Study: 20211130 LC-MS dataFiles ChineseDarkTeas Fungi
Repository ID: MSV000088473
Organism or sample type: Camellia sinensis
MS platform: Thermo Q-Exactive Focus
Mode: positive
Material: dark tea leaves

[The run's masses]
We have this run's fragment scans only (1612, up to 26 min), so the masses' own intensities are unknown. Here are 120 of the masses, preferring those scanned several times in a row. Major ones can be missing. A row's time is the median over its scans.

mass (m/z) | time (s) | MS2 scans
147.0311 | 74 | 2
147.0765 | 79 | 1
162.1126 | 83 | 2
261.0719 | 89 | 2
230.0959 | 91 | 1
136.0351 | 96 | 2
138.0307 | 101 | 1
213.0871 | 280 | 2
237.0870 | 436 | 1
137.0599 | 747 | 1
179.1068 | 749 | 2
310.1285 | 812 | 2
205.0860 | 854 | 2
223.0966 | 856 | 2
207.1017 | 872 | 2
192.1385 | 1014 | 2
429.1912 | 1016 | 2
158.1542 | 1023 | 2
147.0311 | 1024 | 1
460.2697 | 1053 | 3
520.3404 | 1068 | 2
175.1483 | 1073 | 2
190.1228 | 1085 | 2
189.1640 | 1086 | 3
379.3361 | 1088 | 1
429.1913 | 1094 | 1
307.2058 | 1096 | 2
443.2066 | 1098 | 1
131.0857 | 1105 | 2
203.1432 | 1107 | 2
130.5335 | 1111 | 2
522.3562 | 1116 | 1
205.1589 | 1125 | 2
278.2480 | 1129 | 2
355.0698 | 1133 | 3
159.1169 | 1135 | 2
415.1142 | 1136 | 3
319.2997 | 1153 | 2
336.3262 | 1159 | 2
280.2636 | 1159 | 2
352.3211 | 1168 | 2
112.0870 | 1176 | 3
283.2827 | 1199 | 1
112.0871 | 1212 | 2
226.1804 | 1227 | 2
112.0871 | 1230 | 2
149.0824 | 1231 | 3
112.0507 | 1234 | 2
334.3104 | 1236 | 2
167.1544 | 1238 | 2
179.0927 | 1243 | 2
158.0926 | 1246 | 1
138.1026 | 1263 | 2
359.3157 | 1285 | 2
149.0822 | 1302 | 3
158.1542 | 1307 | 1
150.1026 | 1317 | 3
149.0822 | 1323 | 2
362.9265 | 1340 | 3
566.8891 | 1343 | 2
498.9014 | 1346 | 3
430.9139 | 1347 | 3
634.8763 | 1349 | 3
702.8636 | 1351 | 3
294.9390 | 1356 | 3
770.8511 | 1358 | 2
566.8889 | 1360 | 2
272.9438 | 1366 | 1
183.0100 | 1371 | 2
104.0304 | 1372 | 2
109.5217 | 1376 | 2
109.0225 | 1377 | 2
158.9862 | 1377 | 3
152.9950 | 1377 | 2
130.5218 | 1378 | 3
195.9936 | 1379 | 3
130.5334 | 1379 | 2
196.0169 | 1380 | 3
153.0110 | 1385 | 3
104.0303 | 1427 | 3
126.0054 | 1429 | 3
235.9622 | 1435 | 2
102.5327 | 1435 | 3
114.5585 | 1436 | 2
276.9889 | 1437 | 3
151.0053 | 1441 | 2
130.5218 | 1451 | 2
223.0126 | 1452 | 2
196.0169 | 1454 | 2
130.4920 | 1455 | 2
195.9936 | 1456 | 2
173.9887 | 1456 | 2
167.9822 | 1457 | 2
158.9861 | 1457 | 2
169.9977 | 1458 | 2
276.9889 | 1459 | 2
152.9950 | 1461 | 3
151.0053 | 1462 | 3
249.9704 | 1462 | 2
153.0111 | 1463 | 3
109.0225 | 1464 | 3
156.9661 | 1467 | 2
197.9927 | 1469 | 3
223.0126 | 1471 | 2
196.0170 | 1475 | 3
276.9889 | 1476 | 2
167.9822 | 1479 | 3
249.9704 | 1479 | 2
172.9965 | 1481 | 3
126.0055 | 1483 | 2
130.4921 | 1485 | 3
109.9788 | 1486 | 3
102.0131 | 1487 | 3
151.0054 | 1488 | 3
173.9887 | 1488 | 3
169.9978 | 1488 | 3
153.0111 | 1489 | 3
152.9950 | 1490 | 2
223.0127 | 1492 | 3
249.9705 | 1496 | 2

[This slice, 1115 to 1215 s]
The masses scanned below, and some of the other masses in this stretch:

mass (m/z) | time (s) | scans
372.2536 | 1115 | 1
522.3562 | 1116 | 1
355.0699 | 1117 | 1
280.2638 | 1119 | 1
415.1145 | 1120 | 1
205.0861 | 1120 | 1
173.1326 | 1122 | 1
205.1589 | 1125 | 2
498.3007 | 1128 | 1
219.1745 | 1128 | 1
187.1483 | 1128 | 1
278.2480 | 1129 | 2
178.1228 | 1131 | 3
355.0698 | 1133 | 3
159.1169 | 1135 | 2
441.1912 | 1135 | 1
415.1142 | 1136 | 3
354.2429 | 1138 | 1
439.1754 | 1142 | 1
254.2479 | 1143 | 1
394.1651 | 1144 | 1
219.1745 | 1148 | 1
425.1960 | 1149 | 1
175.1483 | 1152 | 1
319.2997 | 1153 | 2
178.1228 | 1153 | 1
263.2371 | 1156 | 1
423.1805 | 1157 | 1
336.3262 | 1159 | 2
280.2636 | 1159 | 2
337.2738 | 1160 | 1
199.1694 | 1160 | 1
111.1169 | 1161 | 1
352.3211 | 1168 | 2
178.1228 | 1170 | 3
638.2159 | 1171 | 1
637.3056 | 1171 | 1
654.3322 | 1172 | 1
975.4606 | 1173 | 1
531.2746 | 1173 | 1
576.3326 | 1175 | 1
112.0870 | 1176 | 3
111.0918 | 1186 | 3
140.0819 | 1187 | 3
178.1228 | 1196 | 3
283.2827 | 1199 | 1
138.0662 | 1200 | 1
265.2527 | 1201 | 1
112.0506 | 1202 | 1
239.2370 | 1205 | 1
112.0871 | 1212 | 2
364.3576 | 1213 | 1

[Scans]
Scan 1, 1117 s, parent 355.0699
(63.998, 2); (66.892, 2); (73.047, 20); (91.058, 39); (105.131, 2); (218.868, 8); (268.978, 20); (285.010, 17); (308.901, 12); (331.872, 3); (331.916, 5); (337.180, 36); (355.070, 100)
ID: Reads as siloxane background ion. A better scan would help confirm this.

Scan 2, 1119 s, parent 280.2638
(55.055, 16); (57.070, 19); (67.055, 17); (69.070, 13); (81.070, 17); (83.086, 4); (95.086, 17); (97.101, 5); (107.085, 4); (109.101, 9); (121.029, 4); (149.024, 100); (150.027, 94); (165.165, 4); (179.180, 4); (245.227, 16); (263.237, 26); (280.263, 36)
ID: Tentative composition C18H34NO+. Much of the strong signal is not assigned to this ion.

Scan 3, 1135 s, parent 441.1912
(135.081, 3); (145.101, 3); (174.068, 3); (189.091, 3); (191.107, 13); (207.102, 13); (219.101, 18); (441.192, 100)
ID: C25H29O7+; most likely C25H28O7 as [M+H]+. No structure assigned.
Peak assignments:
  135.081 C9H11O+
  145.101 C11H13+
  174.068 C11H10O2+•
  189.091 C12H13O2+
  191.107 C12H15O2+
  207.102 C12H15O3+
  219.101 C13H15O3+
  441.192 precursor
Chance of each structure for C25H28O7 [M+H]+:
  Dicitrinone G, CC1=C2C(=COC(C)C2C)C(=O)C(Cc2c(O)c(C)c3c(c2O)C(=O)OC(C)C3C)=C1O, p=0.18
  CC1=C2C(=COC(C)C2C)C(=O)C(CC2=C(O)C3(C)OC34C(=COC(C)C4C)C2=O)=C1O (in silico), p=0.03
  not listed, p=0.79

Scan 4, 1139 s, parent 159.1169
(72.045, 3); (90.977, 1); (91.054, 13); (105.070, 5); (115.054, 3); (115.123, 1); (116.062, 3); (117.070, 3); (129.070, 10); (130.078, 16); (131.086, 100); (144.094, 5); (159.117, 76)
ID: The ion is C12H15+.
Peak assignments:
  91.054 C7H7+
  105.070 C8H9+
  129.070 C10H9+
  130.078 C10H10+•
  131.086 C10H11+
  159.117 precursor

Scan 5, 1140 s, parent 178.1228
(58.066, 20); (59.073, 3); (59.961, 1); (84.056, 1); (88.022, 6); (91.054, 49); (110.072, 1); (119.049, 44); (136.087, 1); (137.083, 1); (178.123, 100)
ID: The ion is C11H16NO+.
Peak assignments:
  58.066 C3H8N+
  91.054 C7H7+
  119.049 C8H7O+
  178.123 precursor
Chance of each structure for C11H16NO [M]+:
  trimethyl(phenacyl)azanium, C[N+](C)(C)CC(=O)c1ccccc1, p=0.45
  (4-formylphenyl)methyl-trimethylazanium, C[N+](C)(C)Cc1ccc(C=O)cc1, p=0.07
  trimethyl-(2-oxo-1-phenylethyl)azanium, C[N+](C)(C)C(C=O)c1ccccc1, p=0.04
  not listed, p=0.44

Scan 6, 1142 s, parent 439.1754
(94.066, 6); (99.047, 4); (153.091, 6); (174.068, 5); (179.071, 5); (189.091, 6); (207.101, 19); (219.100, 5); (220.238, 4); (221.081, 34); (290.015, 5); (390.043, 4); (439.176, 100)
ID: The ion is C25H27O7+.
Peak assignments:
  153.091 C9H13O2+
  174.068 C11H10O2+•
  179.071 C10H11O3+
  189.091 C12H13O2+
  207.101 C12H15O3+
  221.081 C12H13O4+
  439.176 precursor
Chance of each structure for C25H26O7 [M+H]+:
  CC1=C2C(=COC(C)C2C)C(=O)C(Cc2c(O)c(C)c3c(C)c(C)oc(=O)c3c2O)=C1O (in silico), p=0.15
  CC1=C2C(=COC(C)C2C)C(=O)C(Cc2c(O)c(C)c3oc(C)c(C)c(=O)c3c2O)=C1O (in silico), p=0.03
  not listed, p=0.82

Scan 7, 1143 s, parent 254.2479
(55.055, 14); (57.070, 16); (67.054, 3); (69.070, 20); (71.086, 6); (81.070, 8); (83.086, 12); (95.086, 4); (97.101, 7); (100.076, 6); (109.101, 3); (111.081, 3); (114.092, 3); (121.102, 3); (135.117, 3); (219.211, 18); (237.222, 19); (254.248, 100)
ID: The ion is C16H32NO+.
Peak assignments:
  55.055 C4H7+
  57.070 C4H9+
  67.054 C5H7+
  69.070 C5H9+
  71.086 C5H11+
  81.070 C6H9+
  83.086 C6H11+
  95.086 C7H11+
  97.101 C7H13+
  100.076 C5H10NO+
  109.101 C8H13+
  111.081 C7H11O+
  114.092 C6H12NO+
  121.102 C9H13+
  135.117 C10H15+
  219.211 C16H27+
  237.222 C16H29O+
  254.248 precursor

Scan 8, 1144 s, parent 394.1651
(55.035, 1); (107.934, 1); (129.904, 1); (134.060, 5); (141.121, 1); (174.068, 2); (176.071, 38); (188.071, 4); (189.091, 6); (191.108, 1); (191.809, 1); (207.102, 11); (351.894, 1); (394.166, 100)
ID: The ion is C23H24NO5+.
Peak assignments:
  134.060 C8H8NO+
  176.071 C10H10NO2+
  188.071 C11H10NO2+
  189.091 C12H13O2+
  207.102 C12H15O3+
  394.166 precursor

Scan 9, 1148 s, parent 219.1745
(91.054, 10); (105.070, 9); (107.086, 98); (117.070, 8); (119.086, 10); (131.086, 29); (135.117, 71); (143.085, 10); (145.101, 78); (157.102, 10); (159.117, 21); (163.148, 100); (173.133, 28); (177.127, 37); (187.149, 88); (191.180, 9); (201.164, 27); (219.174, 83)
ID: The ion is C15H23O+.
Peak assignments:
  91.054 C7H7+
  105.070 C8H9+
  107.086 C8H11+
  117.070 C9H9+
  119.086 C9H11+
  131.086 C10H11+
  135.117 C10H15+
  145.101 C11H13+
  157.102 C12H13+
  159.117 C12H15+
  163.148 C12H19+
  173.133 C13H17+
  177.127 C12H17O+
  187.149 C14H19+
  191.180 C14H23+
  201.164 C15H21+
  219.174 precursor

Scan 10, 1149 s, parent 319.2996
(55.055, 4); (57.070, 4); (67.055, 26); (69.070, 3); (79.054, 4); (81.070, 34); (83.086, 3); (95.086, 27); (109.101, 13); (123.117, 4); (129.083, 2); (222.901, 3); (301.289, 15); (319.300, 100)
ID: The ion is C22H39O+. Likely class: Fatty Acyls.
Peak assignments:
  55.055 C4H7+
  57.070 C4H9+
  67.055 C5H7+
  69.070 C5H9+
  79.054 C6H7+
  81.070 C6H9+
  83.086 C6H11+
  95.086 C7H11+
  109.101 C8H13+
  123.117 C9H15+
  301.289 C22H37+
  319.300 precursor

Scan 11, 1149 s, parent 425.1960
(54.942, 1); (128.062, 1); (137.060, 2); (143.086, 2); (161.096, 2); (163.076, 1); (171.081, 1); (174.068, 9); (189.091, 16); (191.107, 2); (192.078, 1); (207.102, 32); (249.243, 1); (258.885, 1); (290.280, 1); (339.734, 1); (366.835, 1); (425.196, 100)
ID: Precursor ion composition C25H29O6+; no structure assigned.
Peak assignments:
  137.060 C8H9O2+
  143.086 C11H11+
  161.096 C11H13O+
  174.068 C11H10O2+•
  189.091 C12H13O2+
  191.107 C12H15O2+
  207.102 C12H15O3+
  425.196 precursor

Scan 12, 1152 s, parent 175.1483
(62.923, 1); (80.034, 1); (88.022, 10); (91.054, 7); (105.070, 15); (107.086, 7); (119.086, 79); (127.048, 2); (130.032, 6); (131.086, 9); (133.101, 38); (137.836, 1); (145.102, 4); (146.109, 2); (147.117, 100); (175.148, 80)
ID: The ion is C13H19+.
Peak assignments:
  91.054 C7H7+
  105.070 C8H9+
  107.086 C8H11+
  119.086 C9H11+
  131.086 C10H11+
  133.101 C10H13+
  147.117 C11H15+
  175.148 precursor

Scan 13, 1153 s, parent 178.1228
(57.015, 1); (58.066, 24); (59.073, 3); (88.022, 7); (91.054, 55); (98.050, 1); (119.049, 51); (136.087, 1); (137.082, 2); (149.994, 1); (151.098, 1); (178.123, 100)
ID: The ion is C11H16NO+.
Peak assignments:
  58.066 C3H8N+
  91.054 C7H7+
  119.049 C8H7O+
  178.123 precursor
Chance of each structure for C11H16NO [M]+:
  trimethyl(phenacyl)azanium, C[N+](C)(C)CC(=O)c1ccccc1, p=0.45
  (4-formylphenyl)methyl-trimethylazanium, C[N+](C)(C)Cc1ccc(C=O)cc1, p=0.07
  trimethyl-(2-oxo-1-phenylethyl)azanium, C[N+](C)(C)C(C=O)c1ccccc1, p=0.04
  not listed, p=0.44

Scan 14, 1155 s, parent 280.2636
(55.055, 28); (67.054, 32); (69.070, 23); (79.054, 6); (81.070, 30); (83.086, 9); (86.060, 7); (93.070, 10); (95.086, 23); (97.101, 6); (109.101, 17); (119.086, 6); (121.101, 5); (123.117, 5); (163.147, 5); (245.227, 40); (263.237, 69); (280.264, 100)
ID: The ion is C18H34NO+.
Peak assignments:
  55.055 C4H7+
  67.054 C5H7+
  69.070 C5H9+
  79.054 C6H7+
  81.070 C6H9+
  83.086 C6H11+
  86.060 C4H8NO+
  93.070 C7H9+
  95.086 C7H11+
  97.101 C7H13+
  109.101 C8H13+
  119.086 C9H11+
  121.101 C9H13+
  123.117 C9H15+
  245.227 C18H29+
  263.237 C18H31O+
  280.264 precursor

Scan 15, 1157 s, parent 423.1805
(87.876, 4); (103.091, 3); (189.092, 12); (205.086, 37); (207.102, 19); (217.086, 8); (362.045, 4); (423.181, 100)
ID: C25H27O6+; most likely C25H26O6 as [M+H]+. No structure assigned.
Peak assignments:
  189.092 C12H13O2+
  205.086 C12H13O3+
  207.102 C12H15O3+
  217.086 C13H13O3+
  423.181 precursor

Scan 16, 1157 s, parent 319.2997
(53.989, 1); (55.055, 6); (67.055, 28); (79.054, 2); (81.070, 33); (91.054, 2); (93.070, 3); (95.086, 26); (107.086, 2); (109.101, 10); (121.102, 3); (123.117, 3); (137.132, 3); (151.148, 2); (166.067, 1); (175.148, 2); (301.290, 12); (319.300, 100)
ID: The ion is C22H39O+. Likely class: Fatty Acyls.
Peak assignments:
  55.055 C4H7+
  67.055 C5H7+
  79.054 C6H7+
  81.070 C6H9+
  91.054 C7H7+
  93.070 C7H9+
  95.086 C7H11+
  107.086 C8H11+
  109.101 C8H13+
  121.102 C9H13+
  123.117 C9H15+
  137.132 C10H17+
  151.148 C11H19+
  175.148 C13H19+
  301.290 C22H37+
  319.300 precursor

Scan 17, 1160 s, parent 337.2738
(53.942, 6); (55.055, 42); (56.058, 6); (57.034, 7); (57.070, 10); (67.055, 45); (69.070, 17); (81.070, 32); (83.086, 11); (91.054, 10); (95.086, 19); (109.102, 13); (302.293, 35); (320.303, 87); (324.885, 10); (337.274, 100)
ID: Tentative composition C21H37O3+.
Peak assignments:
  55.055 C4H7+
  57.034 C3H5O+
  57.070 C4H9+
  67.055 C5H7+
  69.070 C5H9+
  81.070 C6H9+
  83.086 C6H11+
  91.054 C7H7+
  95.086 C7H11+
  109.102 C8H13+
  337.274 precursor

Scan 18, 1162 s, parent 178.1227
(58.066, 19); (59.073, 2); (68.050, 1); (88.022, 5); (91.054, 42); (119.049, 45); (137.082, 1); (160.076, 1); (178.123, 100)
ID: The ion is C11H16NO+.
Peak assignments:
  58.066 C3H8N+
  91.054 C7H7+
  119.049 C8H7O+
  178.123 precursor
Chance of each structure for C11H16NO [M]+:
  (3-formylphenyl)methyl-trimethylazanium, C[N+](C)(C)Cc1cccc(C=O)c1, p=0.34
  (2-formylphenyl)methyl-trimethylazanium, C[N+](C)(C)Cc1ccccc1C=O, p=0.27
  trimethyl(phenacyl)azanium, C[N+](C)(C)CC(=O)c1ccccc1, p=0.16
  (4-formylphenyl)methyl-trimethylazanium, C[N+](C)(C)Cc1ccc(C=O)cc1, p=0.04
  not listed, p=0.19

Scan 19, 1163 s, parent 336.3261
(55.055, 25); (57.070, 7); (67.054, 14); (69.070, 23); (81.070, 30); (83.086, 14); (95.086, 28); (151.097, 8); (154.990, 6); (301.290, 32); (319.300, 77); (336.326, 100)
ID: The ion is C22H42NO+.
Peak assignments:
  55.055 C4H7+
  57.070 C4H9+
  67.054 C5H7+
  69.070 C5H9+
  81.070 C6H9+
  83.086 C6H11+
  95.086 C7H11+
  301.290 C22H37+
  319.300 C22H39O+
  336.326 precursor

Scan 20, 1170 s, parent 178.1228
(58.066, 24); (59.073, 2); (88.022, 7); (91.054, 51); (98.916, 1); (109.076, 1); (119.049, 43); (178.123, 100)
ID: The ion is C11H16NO+.
Peak assignments:
  58.066 C3H8N+
  91.054 C7H7+
  119.049 C8H7O+
  178.123 precursor
Chance of each structure for C11H16NO [M]+:
  (3-formylphenyl)methyl-trimethylazanium, C[N+](C)(C)Cc1cccc(C=O)c1, p=0.34
  (2-formylphenyl)methyl-trimethylazanium, C[N+](C)(C)Cc1ccccc1C=O, p=0.27
  trimethyl(phenacyl)azanium, C[N+](C)(C)CC(=O)c1ccccc1, p=0.16
  (4-formylphenyl)methyl-trimethylazanium, C[N+](C)(C)Cc1ccc(C=O)cc1, p=0.04
  not listed, p=0.19

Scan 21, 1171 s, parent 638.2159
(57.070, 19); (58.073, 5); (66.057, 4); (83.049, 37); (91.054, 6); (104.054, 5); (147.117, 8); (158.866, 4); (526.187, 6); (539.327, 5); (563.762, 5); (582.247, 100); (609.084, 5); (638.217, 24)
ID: Small ions: 147.117 C11H15+, 91.054 C7H7+, 83.049 C5H7O+, 57.070 C4H9+. No confident formula. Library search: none.

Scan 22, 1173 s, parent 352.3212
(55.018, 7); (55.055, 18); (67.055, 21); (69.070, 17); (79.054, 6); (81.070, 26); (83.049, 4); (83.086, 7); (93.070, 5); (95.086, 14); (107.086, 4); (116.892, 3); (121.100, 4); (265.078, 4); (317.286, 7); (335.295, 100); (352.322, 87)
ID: The ion is C22H42NO2+.
Peak assignments:
  55.018 C3H3O+
  55.055 C4H7+
  67.055 C5H7+
  69.070 C5H9+
  79.054 C6H7+
  81.070 C6H9+
  83.049 C5H7O+
  83.086 C6H11+
  93.070 C7H9+
  95.086 C7H11+
  335.295 C22H39O2+
  352.322 precursor

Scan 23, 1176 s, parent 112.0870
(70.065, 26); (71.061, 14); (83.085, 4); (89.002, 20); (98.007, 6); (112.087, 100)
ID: The ion is C5H10N3+.
Peak assignments:
  70.065 C4H8N+
  71.061 C3H7N2+
  112.087 precursor

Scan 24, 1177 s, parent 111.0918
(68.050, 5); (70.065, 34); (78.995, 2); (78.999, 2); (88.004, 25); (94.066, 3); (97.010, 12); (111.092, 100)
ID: The ion is C6H11N2+.
Peak assignments:
  68.050 C4H6N+
  70.065 C4H8N+
  94.066 C6H8N+
  111.092 precursor

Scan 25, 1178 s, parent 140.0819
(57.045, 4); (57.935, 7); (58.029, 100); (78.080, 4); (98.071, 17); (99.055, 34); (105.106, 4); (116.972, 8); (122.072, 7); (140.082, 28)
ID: The ion is C6H10N3O+.
Peak assignments:
  58.029 C2H4NO+
  98.071 C4H8N3+
  99.055 C4H7N2O+
  122.072 C6H8N3+
  140.082 precursor

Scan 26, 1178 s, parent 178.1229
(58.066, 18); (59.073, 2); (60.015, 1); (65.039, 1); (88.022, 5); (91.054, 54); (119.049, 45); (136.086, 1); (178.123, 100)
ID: The ion is C11H16NO+.
Peak assignments:
  58.066 C3H8N+
  91.054 C7H7+
  119.049 C8H7O+
  178.123 precursor
Chance of each structure for C11H16NO [M]+:
  (3-formylphenyl)methyl-trimethylazanium, C[N+](C)(C)Cc1cccc(C=O)c1, p=0.34
  (2-formylphenyl)methyl-trimethylazanium, C[N+](C)(C)Cc1ccccc1C=O, p=0.27
  trimethyl(phenacyl)azanium, C[N+](C)(C)CC(=O)c1ccccc1, p=0.16
  (4-formylphenyl)methyl-trimethylazanium, C[N+](C)(C)Cc1ccc(C=O)cc1, p=0.04
  not listed, p=0.19

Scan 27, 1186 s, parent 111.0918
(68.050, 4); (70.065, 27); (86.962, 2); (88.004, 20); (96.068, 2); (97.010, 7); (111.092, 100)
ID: The ion is C6H11N2+.
Peak assignments:
  68.050 C4H6N+
  70.065 C4H8N+
  111.092 precursor

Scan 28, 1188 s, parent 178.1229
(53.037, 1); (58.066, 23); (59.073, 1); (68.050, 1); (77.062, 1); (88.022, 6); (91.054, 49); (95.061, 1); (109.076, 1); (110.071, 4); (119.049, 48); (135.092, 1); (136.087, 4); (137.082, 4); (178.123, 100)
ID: The ion is C11H16NO+.
Peak assignments:
  58.066 C3H8N+
  91.054 C7H7+
  119.049 C8H7O+
  178.123 precursor
Chance of each structure for C11H16NO [M]+:
  trimethyl(phenacyl)azanium, C[N+](C)(C)CC(=O)c1ccccc1, p=0.45
  (4-formylphenyl)methyl-trimethylazanium, C[N+](C)(C)Cc1ccc(C=O)cc1, p=0.07
  trimethyl-(2-oxo-1-phenylethyl)azanium, C[N+](C)(C)C(C=O)c1ccccc1, p=0.04
  not listed, p=0.44

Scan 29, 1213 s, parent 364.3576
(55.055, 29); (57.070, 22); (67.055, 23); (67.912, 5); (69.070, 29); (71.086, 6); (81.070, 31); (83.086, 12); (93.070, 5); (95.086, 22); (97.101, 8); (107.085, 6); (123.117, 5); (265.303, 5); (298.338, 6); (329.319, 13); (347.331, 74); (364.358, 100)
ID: The ion is C24H46NO+.
Peak assignments:
  55.055 C4H7+
  57.070 C4H9+
  67.055 C5H7+
  69.070 C5H9+
  71.086 C5H11+
  81.070 C6H9+
  83.086 C6H11+
  93.070 C7H9+
  95.086 C7H11+
  97.101 C7H13+
  107.085 C8H11+
  123.117 C9H15+
  347.331 C24H43O+
  364.358 precursor

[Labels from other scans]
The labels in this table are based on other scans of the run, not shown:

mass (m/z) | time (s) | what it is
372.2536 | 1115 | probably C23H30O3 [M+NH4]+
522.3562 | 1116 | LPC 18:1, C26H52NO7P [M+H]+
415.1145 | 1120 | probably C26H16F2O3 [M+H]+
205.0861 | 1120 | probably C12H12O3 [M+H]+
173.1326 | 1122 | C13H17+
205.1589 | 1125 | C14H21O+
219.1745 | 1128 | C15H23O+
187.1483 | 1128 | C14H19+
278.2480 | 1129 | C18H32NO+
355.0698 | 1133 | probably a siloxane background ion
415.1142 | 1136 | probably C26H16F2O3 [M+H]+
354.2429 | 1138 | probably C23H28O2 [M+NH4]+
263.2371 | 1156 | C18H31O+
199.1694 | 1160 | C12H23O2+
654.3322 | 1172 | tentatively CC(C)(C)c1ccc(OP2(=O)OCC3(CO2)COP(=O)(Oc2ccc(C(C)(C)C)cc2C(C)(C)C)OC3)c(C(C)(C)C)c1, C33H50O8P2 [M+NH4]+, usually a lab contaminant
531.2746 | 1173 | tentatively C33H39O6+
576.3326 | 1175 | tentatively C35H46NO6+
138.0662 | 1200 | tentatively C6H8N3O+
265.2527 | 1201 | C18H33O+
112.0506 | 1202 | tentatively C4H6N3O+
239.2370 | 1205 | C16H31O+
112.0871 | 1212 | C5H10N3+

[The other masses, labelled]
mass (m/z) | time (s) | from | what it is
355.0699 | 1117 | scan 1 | probably a siloxane background ion
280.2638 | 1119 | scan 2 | tentatively C18H34NO+ (the spectrum may be mixed)
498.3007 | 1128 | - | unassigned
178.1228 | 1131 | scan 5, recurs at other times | C11H16NO+ (perhaps background, or a peak's tail)
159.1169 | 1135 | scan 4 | C12H15+
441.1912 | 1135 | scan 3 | probably C25H28O7 [M+H]+
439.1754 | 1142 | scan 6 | C25H27O7+
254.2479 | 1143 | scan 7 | C16H32NO+
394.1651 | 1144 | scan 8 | C23H24NO5+
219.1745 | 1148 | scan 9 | C15H23O+
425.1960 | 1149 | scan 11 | C25H29O6+
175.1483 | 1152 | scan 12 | C13H19+
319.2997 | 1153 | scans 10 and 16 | C22H39O+
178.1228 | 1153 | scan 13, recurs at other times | C11H16NO+ (perhaps background, or a peak's tail)
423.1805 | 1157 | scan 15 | probably C25H26O6 [M+H]+
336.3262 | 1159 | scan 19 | C22H42NO+
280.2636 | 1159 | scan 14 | C18H34NO+
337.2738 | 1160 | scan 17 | tentatively C21H37O3+
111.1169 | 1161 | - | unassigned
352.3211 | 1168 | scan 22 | C22H42NO2+
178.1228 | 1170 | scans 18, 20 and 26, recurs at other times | C11H16NO+ (perhaps background, or a peak's tail)
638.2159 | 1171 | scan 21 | unassigned
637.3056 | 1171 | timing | probably [M+H]+ of the molecule that gives 654.3322 (C33H50O8P2), usually a lab contaminant
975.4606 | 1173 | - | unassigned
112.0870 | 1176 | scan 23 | C5H10N3+
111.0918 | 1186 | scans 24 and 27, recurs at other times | C6H11N2+ (perhaps background, or a peak's tail)
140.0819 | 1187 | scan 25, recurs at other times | C6H10N3O+ (perhaps background, or a peak's tail)
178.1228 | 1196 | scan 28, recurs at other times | C11H16NO+ (perhaps background, or a peak's tail)
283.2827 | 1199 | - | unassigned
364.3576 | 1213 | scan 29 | C24H46NO+

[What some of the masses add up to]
- At 1172 s, 2 masses probably come from one molecule, tentatively CC(C)(C)c1ccc(OP2(=O)OCC3(CO2)COP(=O)(Oc2ccc(C(C)(C)C)cc2C(C)(C)C)OC3)c(C(C)(C)C)c1 (C33H50O8P2), usually a lab contaminant: 654.3322 [M+NH4]+ and 637.3056 [M+H]+.